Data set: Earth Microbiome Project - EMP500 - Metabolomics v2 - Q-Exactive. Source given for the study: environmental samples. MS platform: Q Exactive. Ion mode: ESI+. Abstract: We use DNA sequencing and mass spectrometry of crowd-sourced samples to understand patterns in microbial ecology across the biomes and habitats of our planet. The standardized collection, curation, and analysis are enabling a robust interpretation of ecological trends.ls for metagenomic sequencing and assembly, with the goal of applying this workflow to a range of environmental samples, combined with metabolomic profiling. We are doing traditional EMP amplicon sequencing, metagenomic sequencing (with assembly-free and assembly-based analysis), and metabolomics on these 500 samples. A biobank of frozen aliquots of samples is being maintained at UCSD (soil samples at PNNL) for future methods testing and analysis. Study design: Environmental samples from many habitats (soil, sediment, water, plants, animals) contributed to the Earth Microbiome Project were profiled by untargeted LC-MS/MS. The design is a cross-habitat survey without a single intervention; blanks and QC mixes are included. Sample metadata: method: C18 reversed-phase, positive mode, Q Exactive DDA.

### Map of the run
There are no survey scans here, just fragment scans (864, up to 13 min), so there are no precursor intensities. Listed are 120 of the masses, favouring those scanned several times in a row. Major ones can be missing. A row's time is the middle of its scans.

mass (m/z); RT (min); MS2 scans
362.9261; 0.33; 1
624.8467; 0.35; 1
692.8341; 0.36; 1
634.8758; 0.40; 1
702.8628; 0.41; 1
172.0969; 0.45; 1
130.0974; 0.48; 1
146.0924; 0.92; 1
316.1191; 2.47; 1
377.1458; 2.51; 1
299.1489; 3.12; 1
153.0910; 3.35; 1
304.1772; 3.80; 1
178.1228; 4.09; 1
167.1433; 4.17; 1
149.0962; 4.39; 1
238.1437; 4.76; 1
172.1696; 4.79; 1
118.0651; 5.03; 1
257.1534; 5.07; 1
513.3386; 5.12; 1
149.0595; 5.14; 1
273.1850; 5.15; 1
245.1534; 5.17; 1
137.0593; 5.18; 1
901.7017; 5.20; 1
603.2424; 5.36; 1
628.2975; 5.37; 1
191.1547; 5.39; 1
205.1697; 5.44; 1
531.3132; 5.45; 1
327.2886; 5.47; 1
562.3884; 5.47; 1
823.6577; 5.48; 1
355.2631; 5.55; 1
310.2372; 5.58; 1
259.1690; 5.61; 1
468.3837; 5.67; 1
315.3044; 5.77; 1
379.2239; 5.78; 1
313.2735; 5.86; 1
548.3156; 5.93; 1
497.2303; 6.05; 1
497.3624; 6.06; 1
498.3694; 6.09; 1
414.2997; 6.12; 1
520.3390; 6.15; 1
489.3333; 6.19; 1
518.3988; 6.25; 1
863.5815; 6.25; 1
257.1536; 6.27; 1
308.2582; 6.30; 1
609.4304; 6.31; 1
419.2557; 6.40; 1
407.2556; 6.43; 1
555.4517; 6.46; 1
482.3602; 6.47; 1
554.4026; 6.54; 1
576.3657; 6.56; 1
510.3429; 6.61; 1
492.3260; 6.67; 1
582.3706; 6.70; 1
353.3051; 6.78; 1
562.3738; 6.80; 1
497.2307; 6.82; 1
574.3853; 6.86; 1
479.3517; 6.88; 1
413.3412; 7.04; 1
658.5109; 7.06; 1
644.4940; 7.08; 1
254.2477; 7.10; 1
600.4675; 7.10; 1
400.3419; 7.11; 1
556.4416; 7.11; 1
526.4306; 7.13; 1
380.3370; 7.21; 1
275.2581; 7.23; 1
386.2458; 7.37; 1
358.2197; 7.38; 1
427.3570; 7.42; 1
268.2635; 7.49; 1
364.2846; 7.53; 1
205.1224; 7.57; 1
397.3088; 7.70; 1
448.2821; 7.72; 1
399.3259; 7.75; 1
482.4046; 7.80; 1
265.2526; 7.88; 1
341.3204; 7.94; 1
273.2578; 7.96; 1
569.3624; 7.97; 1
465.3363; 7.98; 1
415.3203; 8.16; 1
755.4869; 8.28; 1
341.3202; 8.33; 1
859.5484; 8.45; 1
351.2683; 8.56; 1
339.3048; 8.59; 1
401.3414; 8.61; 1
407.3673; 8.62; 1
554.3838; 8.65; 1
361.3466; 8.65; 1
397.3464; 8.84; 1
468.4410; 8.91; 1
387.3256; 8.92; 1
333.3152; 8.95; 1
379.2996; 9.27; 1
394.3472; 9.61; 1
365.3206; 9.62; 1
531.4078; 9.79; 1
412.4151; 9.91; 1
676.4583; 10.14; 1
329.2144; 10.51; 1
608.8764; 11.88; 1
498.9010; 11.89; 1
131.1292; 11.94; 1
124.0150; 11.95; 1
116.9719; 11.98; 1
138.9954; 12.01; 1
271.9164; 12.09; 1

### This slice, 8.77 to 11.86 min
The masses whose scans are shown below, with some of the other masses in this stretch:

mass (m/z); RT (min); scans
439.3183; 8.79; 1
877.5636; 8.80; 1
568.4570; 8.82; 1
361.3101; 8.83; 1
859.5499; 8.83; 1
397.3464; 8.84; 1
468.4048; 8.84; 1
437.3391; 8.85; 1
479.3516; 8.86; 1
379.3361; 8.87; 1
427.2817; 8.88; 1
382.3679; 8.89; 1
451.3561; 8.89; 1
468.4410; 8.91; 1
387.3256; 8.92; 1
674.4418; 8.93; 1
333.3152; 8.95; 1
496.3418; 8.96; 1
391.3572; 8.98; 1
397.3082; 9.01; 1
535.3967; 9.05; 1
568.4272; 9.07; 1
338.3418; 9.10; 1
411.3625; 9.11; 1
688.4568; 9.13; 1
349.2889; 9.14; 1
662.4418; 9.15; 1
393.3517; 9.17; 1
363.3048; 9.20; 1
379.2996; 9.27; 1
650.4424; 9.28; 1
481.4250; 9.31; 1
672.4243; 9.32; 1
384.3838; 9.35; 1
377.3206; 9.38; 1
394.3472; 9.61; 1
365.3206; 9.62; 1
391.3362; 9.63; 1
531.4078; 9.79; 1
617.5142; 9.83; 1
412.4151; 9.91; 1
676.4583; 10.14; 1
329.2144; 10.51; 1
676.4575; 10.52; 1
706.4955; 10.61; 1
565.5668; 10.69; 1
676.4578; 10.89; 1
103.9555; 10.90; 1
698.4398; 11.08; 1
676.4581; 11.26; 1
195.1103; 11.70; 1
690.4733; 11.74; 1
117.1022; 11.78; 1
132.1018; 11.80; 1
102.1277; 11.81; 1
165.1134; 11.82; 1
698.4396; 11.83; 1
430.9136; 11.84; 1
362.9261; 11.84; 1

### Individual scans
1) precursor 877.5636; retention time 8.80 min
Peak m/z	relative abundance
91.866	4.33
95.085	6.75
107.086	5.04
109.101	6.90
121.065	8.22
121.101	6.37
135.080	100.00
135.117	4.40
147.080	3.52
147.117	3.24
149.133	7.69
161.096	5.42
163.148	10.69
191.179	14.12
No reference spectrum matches. Formula: undetermined. By mass alone: 163.148 C12H19+, 135.080 C9H11O+, 121.065 C8H9O+, 109.101 C8H13+, 107.086 C8H11+, 95.085 C7H11+.

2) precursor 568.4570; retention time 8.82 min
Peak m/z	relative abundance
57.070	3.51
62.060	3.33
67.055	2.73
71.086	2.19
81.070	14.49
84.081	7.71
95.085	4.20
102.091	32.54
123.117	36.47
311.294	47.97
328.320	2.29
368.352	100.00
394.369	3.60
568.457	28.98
Composition C33H62NO6+; not identified further. Likely class: Fatty Acyls.
Peak formulas, by exact mass: 568.457 = C33H62NO6+ (precursor); 368.352 = C23H46NO2+; 311.294 = C20H39O2+; 102.091 = C5H12NO+; 95.085 = C7H11+; 84.081 = C5H10N+; 81.070 = C6H9+

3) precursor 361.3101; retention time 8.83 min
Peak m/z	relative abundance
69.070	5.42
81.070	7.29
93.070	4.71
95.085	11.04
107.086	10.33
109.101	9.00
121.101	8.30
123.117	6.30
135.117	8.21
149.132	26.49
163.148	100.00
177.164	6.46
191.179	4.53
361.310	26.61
Best ion formula, uncertain: C24H41O2+.
Peak formulas, by exact mass: 361.310 = C24H41O2+ (precursor); 191.179 = C14H23+ (C10H18O2 lost); 177.164 = C13H21+ (C11H20O2 lost); 163.148 = C12H19+ (C12H22O2 lost); 109.101 = C8H13+; 107.086 = C8H11+; 95.085 = C7H11+; 93.070 = C7H9+; 81.070 = C6H9+; 69.070 = C5H9+

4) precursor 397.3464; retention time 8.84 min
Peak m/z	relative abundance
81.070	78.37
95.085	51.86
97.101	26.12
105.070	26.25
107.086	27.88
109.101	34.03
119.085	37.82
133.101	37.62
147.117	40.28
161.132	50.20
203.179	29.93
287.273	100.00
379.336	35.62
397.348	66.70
Composition C28H45O+; not identified further. Likely class: Steroids and steroid derivatives.
Peak formulas, by exact mass: 397.348 = C28H45O+ (precursor); 379.336 = C28H43+ (H2O lost); 287.273 = C21H35+ (C7H10O lost); 203.179 = C15H23+ (C13H22O lost); 161.132 = C12H17+; 147.117 = C11H15+; 133.101 = C10H13+; 119.085 = C9H11+; 109.101 = C8H13+; 107.086 = C8H11+; 105.070 = C8H9+; 97.101 = C7H13+; 95.085 = C7H11+; 81.070 = C6H9+
Ranked candidates for C28H44O [M+H]+: 8% ergosta-5,7,24(28)-trien-3beta-ol, C=C(CCC(C)C1CCC2C3=CC=C4CC(O)CCC4(C)C3CCC21C)C(C)C; 5% Vitamin D2, C=C1CCC(O)CC1=CC=C1CCCC2(C)C1CCC2C(C)C=CC(C)C(C)C; 87% none of these

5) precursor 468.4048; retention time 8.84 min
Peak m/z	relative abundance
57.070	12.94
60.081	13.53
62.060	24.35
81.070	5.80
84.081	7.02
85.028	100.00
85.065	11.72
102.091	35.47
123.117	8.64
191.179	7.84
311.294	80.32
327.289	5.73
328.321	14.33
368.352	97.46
Composition C28H54NO4+; not identified further.
Peak formulas, by exact mass: 368.352 = C23H46NO2+ (C5H8O2 lost); 328.321 = C20H42NO2+ (C8H12O2 lost); 327.289 = C20H39O3+ (C8H15NO lost); 311.294 = C20H39O2+ (C8H15NO2 lost); 191.179 = C14H23+; 102.091 = C5H12NO+; 85.065 = C5H9O+; 85.028 = C4H5O2+; 84.081 = C5H10N+; 81.070 = C6H9+; 62.060 = C2H8NO+; 60.081 = C3H10N+; 57.070 = C4H9+

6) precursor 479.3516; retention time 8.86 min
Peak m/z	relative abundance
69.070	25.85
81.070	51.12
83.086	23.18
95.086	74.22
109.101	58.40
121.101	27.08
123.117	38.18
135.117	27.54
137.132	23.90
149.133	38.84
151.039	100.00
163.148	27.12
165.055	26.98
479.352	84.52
Best ion formula, uncertain: C32H47O3+. Likely class: Prenol lipids.
Peak formulas, by exact mass: 479.352 = C32H47O3+ (precursor); 165.055 = C9H9O3+; 163.148 = C12H19+; 151.039 = C8H7O3+; 137.132 = C10H17+; 109.101 = C8H13+; 95.086 = C7H11+; 83.086 = C6H11+; 81.070 = C6H9+; 69.070 = C5H9+

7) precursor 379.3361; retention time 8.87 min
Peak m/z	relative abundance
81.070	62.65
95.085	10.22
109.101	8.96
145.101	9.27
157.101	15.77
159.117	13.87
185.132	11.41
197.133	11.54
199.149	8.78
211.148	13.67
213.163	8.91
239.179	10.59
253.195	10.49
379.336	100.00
Composition C28H43+; not identified further. Likely class: Steroids and steroid derivatives.
Peak formulas, by exact mass: 379.336 = C28H43+ (precursor); 253.195 = C19H25+ (C9H18 lost); 239.179 = C18H23+ (C10H20 lost); 213.163 = C16H21+ (C12H22 lost); 211.148 = C16H19+ (C12H24 lost); 199.149 = C15H19+ (C13H24 lost); 197.133 = C15H17+ (C13H26 lost); 185.132 = C14H17+ (C14H26 lost); 159.117 = C12H15+; 157.101 = C12H13+; 145.101 = C11H13+; 109.101 = C8H13+; 95.085 = C7H11+; 81.070 = C6H9+

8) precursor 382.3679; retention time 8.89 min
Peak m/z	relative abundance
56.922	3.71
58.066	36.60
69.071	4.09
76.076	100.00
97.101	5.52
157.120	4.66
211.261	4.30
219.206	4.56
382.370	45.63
Composition C24H48NO2+; not identified further.
Peak formulas, by exact mass: 382.370 = C24H48NO2+ (precursor); 97.101 = C7H13+; 76.076 = C3H10NO+; 69.071 = C5H9+; 58.066 = C3H8N+

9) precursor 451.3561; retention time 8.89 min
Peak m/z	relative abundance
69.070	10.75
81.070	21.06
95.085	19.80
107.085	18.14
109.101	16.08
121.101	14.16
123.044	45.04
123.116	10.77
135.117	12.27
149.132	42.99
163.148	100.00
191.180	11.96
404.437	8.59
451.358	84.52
Composition C31H47O2+; not identified further. Likely class: Prenol lipids.
Peak formulas, by exact mass: 451.358 = C31H47O2+ (precursor); 191.180 = C14H23+; 163.148 = C12H19+; 123.044 = C7H7O2+; 109.101 = C8H13+; 107.085 = C8H11+; 95.085 = C7H11+; 81.070 = C6H9+; 69.070 = C5H9+
Ranked candidates: 5% CC(C)=CCCC(C)=CCCC(C)=CCCC(C)=CCCC(C)(O)CCc1cccc(O)c1O as [M+H-H2O]+; 5% coscinoquinol, (rel)-, CC(=CCc1cc(O)ccc1O)CCCC(C)=CCC1C(C)=CCC2C(C)(C)CCCC12C as [M+H]+; 5% CC(=CCc1cc(O)ccc1O)CCCC(C)C(O)CC1C(C)=CCC2C(C)(C)CCCC12C as [M+H-H2O]+; 4% CC(C)=CCCC(C)=CCCC(C)=CCCC(C)=CCCC1(C)CCc2cc(O)ccc2O1 as [M+H]+; 81% none of these

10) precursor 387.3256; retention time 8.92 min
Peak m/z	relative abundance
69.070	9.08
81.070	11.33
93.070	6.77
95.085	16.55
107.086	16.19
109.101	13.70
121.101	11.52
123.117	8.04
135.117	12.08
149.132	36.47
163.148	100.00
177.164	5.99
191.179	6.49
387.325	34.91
Composition C26H43O2+; not identified further. Likely class: Prenol lipids.
Peak formulas, by exact mass: 387.325 = C26H43O2+ (precursor); 191.179 = C14H23+ (C12H20O2 lost); 177.164 = C13H21+; 163.148 = C12H19+; 109.101 = C8H13+; 107.086 = C8H11+; 95.085 = C7H11+; 93.070 = C7H9+; 81.070 = C6H9+; 69.070 = C5H9+

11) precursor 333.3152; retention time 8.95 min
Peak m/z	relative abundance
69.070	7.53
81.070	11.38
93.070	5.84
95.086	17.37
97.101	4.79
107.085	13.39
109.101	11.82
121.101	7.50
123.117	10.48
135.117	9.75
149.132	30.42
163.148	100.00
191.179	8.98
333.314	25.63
Composition C23H41O+; not identified further. Likely class: Prenol lipids.
Peak formulas, by exact mass: 333.314 = C23H41O+ (precursor); 191.179 = C14H23+ (C9H18O lost); 163.148 = C12H19+ (C11H22O lost); 109.101 = C8H13+; 107.085 = C8H11+; 97.101 = C7H13+; 95.086 = C7H11+; 93.070 = C7H9+; 81.070 = C6H9+; 69.070 = C5H9+

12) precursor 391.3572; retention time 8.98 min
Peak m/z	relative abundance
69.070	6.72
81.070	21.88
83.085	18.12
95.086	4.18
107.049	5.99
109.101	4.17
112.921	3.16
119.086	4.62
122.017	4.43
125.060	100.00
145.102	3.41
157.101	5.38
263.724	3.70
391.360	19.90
Composition C26H47O2+; not identified further.
Peak formulas, by exact mass: 391.360 = C26H47O2+ (precursor); 157.101 = C12H13+; 125.060 = C7H9O2+; 119.086 = C9H11+; 109.101 = C8H13+; 107.049 = C7H7O+; 95.086 = C7H11+; 83.085 = C6H11+; 81.070 = C6H9+; 69.070 = C5H9+

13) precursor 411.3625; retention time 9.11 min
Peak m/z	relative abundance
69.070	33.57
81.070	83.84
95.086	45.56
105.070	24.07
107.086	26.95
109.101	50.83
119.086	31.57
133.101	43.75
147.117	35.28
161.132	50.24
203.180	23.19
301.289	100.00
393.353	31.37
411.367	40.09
Composition C29H47O+; not identified further.
Peak formulas, by exact mass: 411.367 = C29H47O+ (precursor); 393.353 = C29H45+ (H2O lost); 301.289 = C22H37+ (C7H10O lost); 203.180 = C15H23+; 161.132 = C12H17+; 147.117 = C11H15+; 133.101 = C10H13+; 119.086 = C9H11+; 109.101 = C8H13+; 107.086 = C8H11+; 105.070 = C8H9+; 95.086 = C7H11+; 81.070 = C6H9+; 69.070 = C5H9+

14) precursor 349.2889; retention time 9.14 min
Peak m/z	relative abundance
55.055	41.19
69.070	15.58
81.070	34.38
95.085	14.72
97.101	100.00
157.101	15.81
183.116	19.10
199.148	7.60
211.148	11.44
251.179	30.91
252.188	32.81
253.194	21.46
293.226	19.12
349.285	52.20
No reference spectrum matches. Tentative formulas, best first: C26H37+, score 0.85. Under C26H37+: peaks explained: 293.226 C22H29+, 251.179 C19H23+, 211.148 C16H19+, 199.148 C15H19+, 183.116 C14H15+, 157.101 C12H13+, 97.101 C7H13+, 95.085 C7H11+, 81.070 C6H9+, 69.070 C5H9+, 55.055 C4H7+. Mass differences fit C4H8 to 293.226.

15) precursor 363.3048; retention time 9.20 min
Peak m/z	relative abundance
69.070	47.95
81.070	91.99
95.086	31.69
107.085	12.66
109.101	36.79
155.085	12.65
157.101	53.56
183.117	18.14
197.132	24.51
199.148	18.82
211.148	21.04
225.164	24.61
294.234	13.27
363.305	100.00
Best ion formula, uncertain: C27H39+.
Peak formulas, by exact mass: 363.305 = C27H39+ (precursor); 294.234 = C22H30+•; 225.164 = C17H21+ (C10H18 lost); 211.148 = C16H19+ (C11H20 lost); 199.148 = C15H19+ (C12H20 lost); 197.132 = C15H17+ (C12H22 lost); 183.117 = C14H15+ (C13H24 lost); 157.101 = C12H13+; 155.085 = C12H11+; 109.101 = C8H13+; 107.085 = C8H11+; 95.086 = C7H11+; 81.070 = C6H9+; 69.070 = C5H9+

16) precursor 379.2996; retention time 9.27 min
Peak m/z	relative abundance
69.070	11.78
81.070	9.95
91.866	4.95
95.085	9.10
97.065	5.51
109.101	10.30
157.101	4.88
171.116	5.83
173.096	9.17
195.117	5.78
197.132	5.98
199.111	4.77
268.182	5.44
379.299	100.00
Likely formula C27H38O ([M+H]+, ion C27H39O+). Likely class: Steroids and steroid derivatives.
Peak formulas, by exact mass: 379.299 = C27H39O+ (precursor); 268.182 = C19H24O+•; 199.111 = C14H15O+ (C13H24 lost); 197.132 = C15H17+ (C12H22O lost); 195.117 = C15H15+ (C12H24O lost); 173.096 = C12H13O+; 171.116 = C13H15+; 157.101 = C12H13+; 109.101 = C8H13+; 97.065 = C6H9O+; 95.085 = C7H11+; 81.070 = C6H9+; 69.070 = C5H9+
Ranked candidates for C27H38O [M+H]+: 20% CC(C)=CCCC(C)C1CCC2=C3C=CC4=CC(=O)CCC4(C)C3CCC21C (in silico); 80% none of these

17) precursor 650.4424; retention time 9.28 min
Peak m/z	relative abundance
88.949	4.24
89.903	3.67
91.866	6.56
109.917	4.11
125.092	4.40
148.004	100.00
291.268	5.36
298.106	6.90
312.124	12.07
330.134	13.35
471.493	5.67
Best ion formula, uncertain: C35H65NNaO6S+.
Peak formulas, by exact mass: 471.493 = C34H63+ (CH2NNaO6S lost); 312.124 = C13H23NNaO4S+; 291.268 = C20H35O+

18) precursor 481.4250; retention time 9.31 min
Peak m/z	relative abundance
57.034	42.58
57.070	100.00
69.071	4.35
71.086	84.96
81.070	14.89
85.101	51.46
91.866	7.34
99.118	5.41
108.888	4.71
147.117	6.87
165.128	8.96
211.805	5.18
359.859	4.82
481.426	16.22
Best ion formula, uncertain: C30H57O4+.
Peak formulas, by exact mass: 481.426 = C30H57O4+ (precursor); 165.128 = C11H17O+; 147.117 = C11H15+; 99.118 = C7H15+; 85.101 = C6H13+; 81.070 = C6H9+; 71.086 = C5H11+; 69.071 = C5H9+; 57.070 = C4H9+; 57.034 = C3H5O+

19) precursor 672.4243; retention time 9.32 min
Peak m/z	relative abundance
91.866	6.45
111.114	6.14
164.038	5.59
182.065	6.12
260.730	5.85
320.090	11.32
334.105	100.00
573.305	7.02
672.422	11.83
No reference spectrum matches. Tentative formulas, best first: C35H63NO9P+, score 0.18.

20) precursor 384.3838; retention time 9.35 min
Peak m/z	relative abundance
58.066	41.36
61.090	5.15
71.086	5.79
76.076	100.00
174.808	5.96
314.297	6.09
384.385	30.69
Composition C24H50NO2+; not identified further. Likely class: Fatty Acyls.
Peak formulas, by exact mass: 384.385 = C24H50NO2+ (precursor); 76.076 = C3H10NO+; 71.086 = C5H11+; 58.066 = C3H8N+
Ranked candidates for C24H49NO2 [M+H]+: 12% N-(2-hydroxypropyl)henicosanamide, CCCCCCCCCCCCCCCCCCCCC(=O)NCC(C)O; 7% N-(3-hydroxypropyl)henicosanamide, CCCCCCCCCCCCCCCCCCCCC(=O)NCCCO; 81% none of these

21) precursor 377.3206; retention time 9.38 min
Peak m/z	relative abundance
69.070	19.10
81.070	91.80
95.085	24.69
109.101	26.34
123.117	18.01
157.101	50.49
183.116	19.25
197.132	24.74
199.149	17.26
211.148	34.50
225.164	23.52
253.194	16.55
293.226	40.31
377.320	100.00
Composition C28H41+; not identified further.
Peak formulas, by exact mass: 377.320 = C28H41+ (precursor); 293.226 = C22H29+ (C6H12 lost); 253.194 = C19H25+ (C9H16 lost); 225.164 = C17H21+ (C11H20 lost); 211.148 = C16H19+ (C12H22 lost); 199.149 = C15H19+ (C13H22 lost); 197.132 = C15H17+ (C13H24 lost); 183.116 = C14H15+ (C14H26 lost); 157.101 = C12H13+; 109.101 = C8H13+; 95.085 = C7H11+; 81.070 = C6H9+; 69.070 = C5H9+

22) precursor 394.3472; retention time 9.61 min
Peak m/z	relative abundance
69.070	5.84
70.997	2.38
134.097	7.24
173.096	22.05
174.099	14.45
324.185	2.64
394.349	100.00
Best ion formula, uncertain: C28H44N+. This ion alone may not settle the call.

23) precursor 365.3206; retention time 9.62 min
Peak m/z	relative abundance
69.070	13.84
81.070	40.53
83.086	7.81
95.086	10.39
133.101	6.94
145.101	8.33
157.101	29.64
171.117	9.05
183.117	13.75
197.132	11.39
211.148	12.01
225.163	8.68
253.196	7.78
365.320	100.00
Composition C27H41+; not identified further. Likely class: Steroids and steroid derivatives.
Peak formulas, by exact mass: 365.320 = C27H41+ (precursor); 253.196 = C19H25+ (C8H16 lost); 225.163 = C17H21+ (C10H20 lost); 211.148 = C16H19+ (C11H22 lost); 197.132 = C15H17+ (C12H24 lost); 183.117 = C14H15+ (C13H26 lost); 171.117 = C13H15+ (C14H26 lost); 157.101 = C12H13+; 145.101 = C11H13+; 133.101 = C10H13+; 95.086 = C7H11+; 83.086 = C6H11+; 81.070 = C6H9+; 69.070 = C5H9+

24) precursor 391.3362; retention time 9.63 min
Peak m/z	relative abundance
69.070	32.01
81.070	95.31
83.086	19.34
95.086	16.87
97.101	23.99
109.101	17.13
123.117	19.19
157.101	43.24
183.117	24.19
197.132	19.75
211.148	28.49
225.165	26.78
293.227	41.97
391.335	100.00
Composition C29H43+; not identified further. Likely class: Steroids and steroid derivatives.
Peak formulas, by exact mass: 391.335 = C29H43+ (precursor); 293.227 = C22H29+ (C7H14 lost); 225.165 = C17H21+ (C12H22 lost); 211.148 = C16H19+ (C13H24 lost); 197.132 = C15H17+ (C14H26 lost); 183.117 = C14H15+; 157.101 = C12H13+; 109.101 = C8H13+; 97.101 = C7H13+; 95.086 = C7H11+; 83.086 = C6H11+; 81.070 = C6H9+; 69.070 = C5H9+

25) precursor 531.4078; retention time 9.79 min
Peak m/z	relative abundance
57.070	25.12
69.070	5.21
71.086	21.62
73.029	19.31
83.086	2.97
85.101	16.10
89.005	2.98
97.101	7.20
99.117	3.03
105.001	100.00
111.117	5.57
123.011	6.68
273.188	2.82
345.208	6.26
Level 3: C30H58O5S | [M+H]+ | CCCCCCCCCCCCOC(=O)CCSCCC(=O)OCCCCCCC(O)CCCCC or isomer Chain, branch and double-bond positions are not determined. Compound class: Carboxylic acids and derivatives.
Peak formulas, by exact mass: 345.208 = C18H33O4S+ (C12H26O lost); 273.188 = C15H29O2S+; 123.011 = C3H7O3S+; 111.117 = C8H15+; 105.001 = C3H5O2S+; 99.117 = C7H15+; 97.101 = C7H13+; 89.005 = C3H5OS+; 85.101 = C6H13+; 83.086 = C6H11+; 73.029 = C3H5O2+; 71.086 = C5H11+

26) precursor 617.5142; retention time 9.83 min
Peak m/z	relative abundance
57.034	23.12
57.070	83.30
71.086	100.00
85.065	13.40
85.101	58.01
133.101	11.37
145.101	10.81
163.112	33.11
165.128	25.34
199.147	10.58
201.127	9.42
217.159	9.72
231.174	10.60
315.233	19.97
Best ion formula, uncertain: C39H69O5+.
Peak formulas, by exact mass: 315.233 = C21H31O2+; 231.174 = C16H23O+; 217.159 = C15H21O+; 201.127 = C14H17O+; 199.147 = C15H19+; 165.128 = C11H17O+; 163.112 = C11H15O+; 145.101 = C11H13+; 133.101 = C10H13+; 85.101 = C6H13+; 85.065 = C5H9O+; 71.086 = C5H11+; 57.070 = C4H9+; 57.034 = C3H5O+

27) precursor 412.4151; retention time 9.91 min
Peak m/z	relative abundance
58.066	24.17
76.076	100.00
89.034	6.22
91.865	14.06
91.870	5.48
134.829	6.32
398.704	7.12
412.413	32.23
Best ion formula, uncertain: C26H54NO2+.
Peak formulas, by exact mass: 412.413 = C26H54NO2+ (precursor); 76.076 = C3H10NO+; 58.066 = C3H8N+
Ranked candidates for C26H53NO2 [M+H]+: 25% N-(2-hydroxypropyl)tricosanamide, CCCCCCCCCCCCCCCCCCCCCCC(=O)NCC(C)O; 16% N-(3-hydroxypropyl)tricosanamide, CCCCCCCCCCCCCCCCCCCCCCC(=O)NCCCO; 59% none of these

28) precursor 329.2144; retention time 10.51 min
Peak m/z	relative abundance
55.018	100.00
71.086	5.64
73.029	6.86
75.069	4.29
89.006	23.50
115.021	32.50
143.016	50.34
The ion is best explained as C18H33O3S+.
Peak formulas, by exact mass: 143.016 = C6H7O2S+ (C12H26O lost); 115.021 = C5H7OS+; 89.006 = C3H5OS+; 73.029 = C3H5O2+; 71.086 = C5H11+; 55.018 = C3H3O+

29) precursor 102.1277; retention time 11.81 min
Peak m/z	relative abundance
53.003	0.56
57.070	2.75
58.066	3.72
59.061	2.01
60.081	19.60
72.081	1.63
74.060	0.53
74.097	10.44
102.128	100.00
Composition C6H16N+; not identified further. Likely class: Organonitrogen compounds.
Peak formulas, by exact mass: 102.128 = C6H16N+ (precursor); 74.097 = C4H12N+ (C2H4 lost); 72.081 = C4H10N+ (C2H6 lost); 60.081 = C3H10N+ (C3H6 lost); 58.066 = C3H8N+ (C3H8 lost); 57.070 = C4H9+ (C2H7N lost)

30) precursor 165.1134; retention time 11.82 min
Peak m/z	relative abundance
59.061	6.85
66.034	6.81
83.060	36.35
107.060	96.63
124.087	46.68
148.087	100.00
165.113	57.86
Composition C8H13N4+; not identified further.
Peak formulas, by exact mass: 165.113 = C8H13N4+ (precursor); 148.087 = C8H10N3+ (NH3 lost); 124.087 = C6H10N3+ (C2H3N lost); 107.060 = C6H7N2+ (C2H6N2 lost); 83.060 = C4H7N2+ (C4H6N2 lost); 66.034 = C4H4N+ (C4H9N3 lost); 59.061 = C2H7N2+ (C6H6N2 lost)

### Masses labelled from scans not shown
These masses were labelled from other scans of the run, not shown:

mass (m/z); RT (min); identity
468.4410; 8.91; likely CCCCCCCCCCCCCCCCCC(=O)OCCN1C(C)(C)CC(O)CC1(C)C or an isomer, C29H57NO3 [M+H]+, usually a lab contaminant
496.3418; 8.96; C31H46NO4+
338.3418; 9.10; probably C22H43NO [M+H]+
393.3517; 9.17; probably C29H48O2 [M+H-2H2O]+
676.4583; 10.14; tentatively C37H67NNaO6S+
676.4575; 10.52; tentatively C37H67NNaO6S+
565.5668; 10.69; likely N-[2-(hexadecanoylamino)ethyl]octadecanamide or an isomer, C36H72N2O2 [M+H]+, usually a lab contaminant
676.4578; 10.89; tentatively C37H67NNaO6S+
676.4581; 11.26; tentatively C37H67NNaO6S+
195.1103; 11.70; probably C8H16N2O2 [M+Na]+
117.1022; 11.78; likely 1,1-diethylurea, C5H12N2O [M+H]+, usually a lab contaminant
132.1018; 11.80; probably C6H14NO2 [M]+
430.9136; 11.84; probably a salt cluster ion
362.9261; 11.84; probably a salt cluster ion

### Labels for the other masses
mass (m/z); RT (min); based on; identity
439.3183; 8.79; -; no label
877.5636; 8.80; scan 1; no label
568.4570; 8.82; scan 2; C33H62NO6+
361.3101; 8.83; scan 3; tentatively C24H41O2+
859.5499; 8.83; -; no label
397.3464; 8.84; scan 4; C28H45O+
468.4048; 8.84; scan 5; C28H54NO4+
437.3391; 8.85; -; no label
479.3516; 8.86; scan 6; tentatively C32H47O3+
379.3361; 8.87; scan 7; C28H43+
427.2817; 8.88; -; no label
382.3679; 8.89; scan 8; C24H48NO2+
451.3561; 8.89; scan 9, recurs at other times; C31H47O2+ (perhaps background, or a peak's tail)
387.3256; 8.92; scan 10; C26H43O2+
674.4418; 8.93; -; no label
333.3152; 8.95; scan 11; C23H41O+
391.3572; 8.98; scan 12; C26H47O2+
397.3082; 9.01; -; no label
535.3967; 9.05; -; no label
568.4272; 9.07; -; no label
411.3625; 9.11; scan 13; C29H47O+
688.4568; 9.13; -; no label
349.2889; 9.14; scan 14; no label
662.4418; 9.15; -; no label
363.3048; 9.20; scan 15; tentatively C27H39+
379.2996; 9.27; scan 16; probably C27H38O [M+H]+
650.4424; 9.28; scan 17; tentatively C35H65NNaO6S+
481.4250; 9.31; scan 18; tentatively C30H57O4+
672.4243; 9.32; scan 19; no label
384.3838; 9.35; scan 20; C24H50NO2+
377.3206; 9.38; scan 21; C28H41+
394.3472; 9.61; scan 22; tentatively C28H44N+
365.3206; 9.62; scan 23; C27H41+
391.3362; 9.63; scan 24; C29H43+
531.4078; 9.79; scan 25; tentatively CCCCCCCCCCCCOC(=O)CCSCCC(=O)OCCCCCCC(O)CCCCC or an isomer, C30H58O5S [M+H]+, usually a lab contaminant
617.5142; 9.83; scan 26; tentatively C39H69O5+
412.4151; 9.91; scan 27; tentatively C26H54NO2+
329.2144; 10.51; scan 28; C18H33O3S+
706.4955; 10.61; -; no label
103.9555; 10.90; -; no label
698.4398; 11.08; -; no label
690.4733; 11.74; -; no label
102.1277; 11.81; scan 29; C6H16N+
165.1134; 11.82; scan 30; C8H13N4+
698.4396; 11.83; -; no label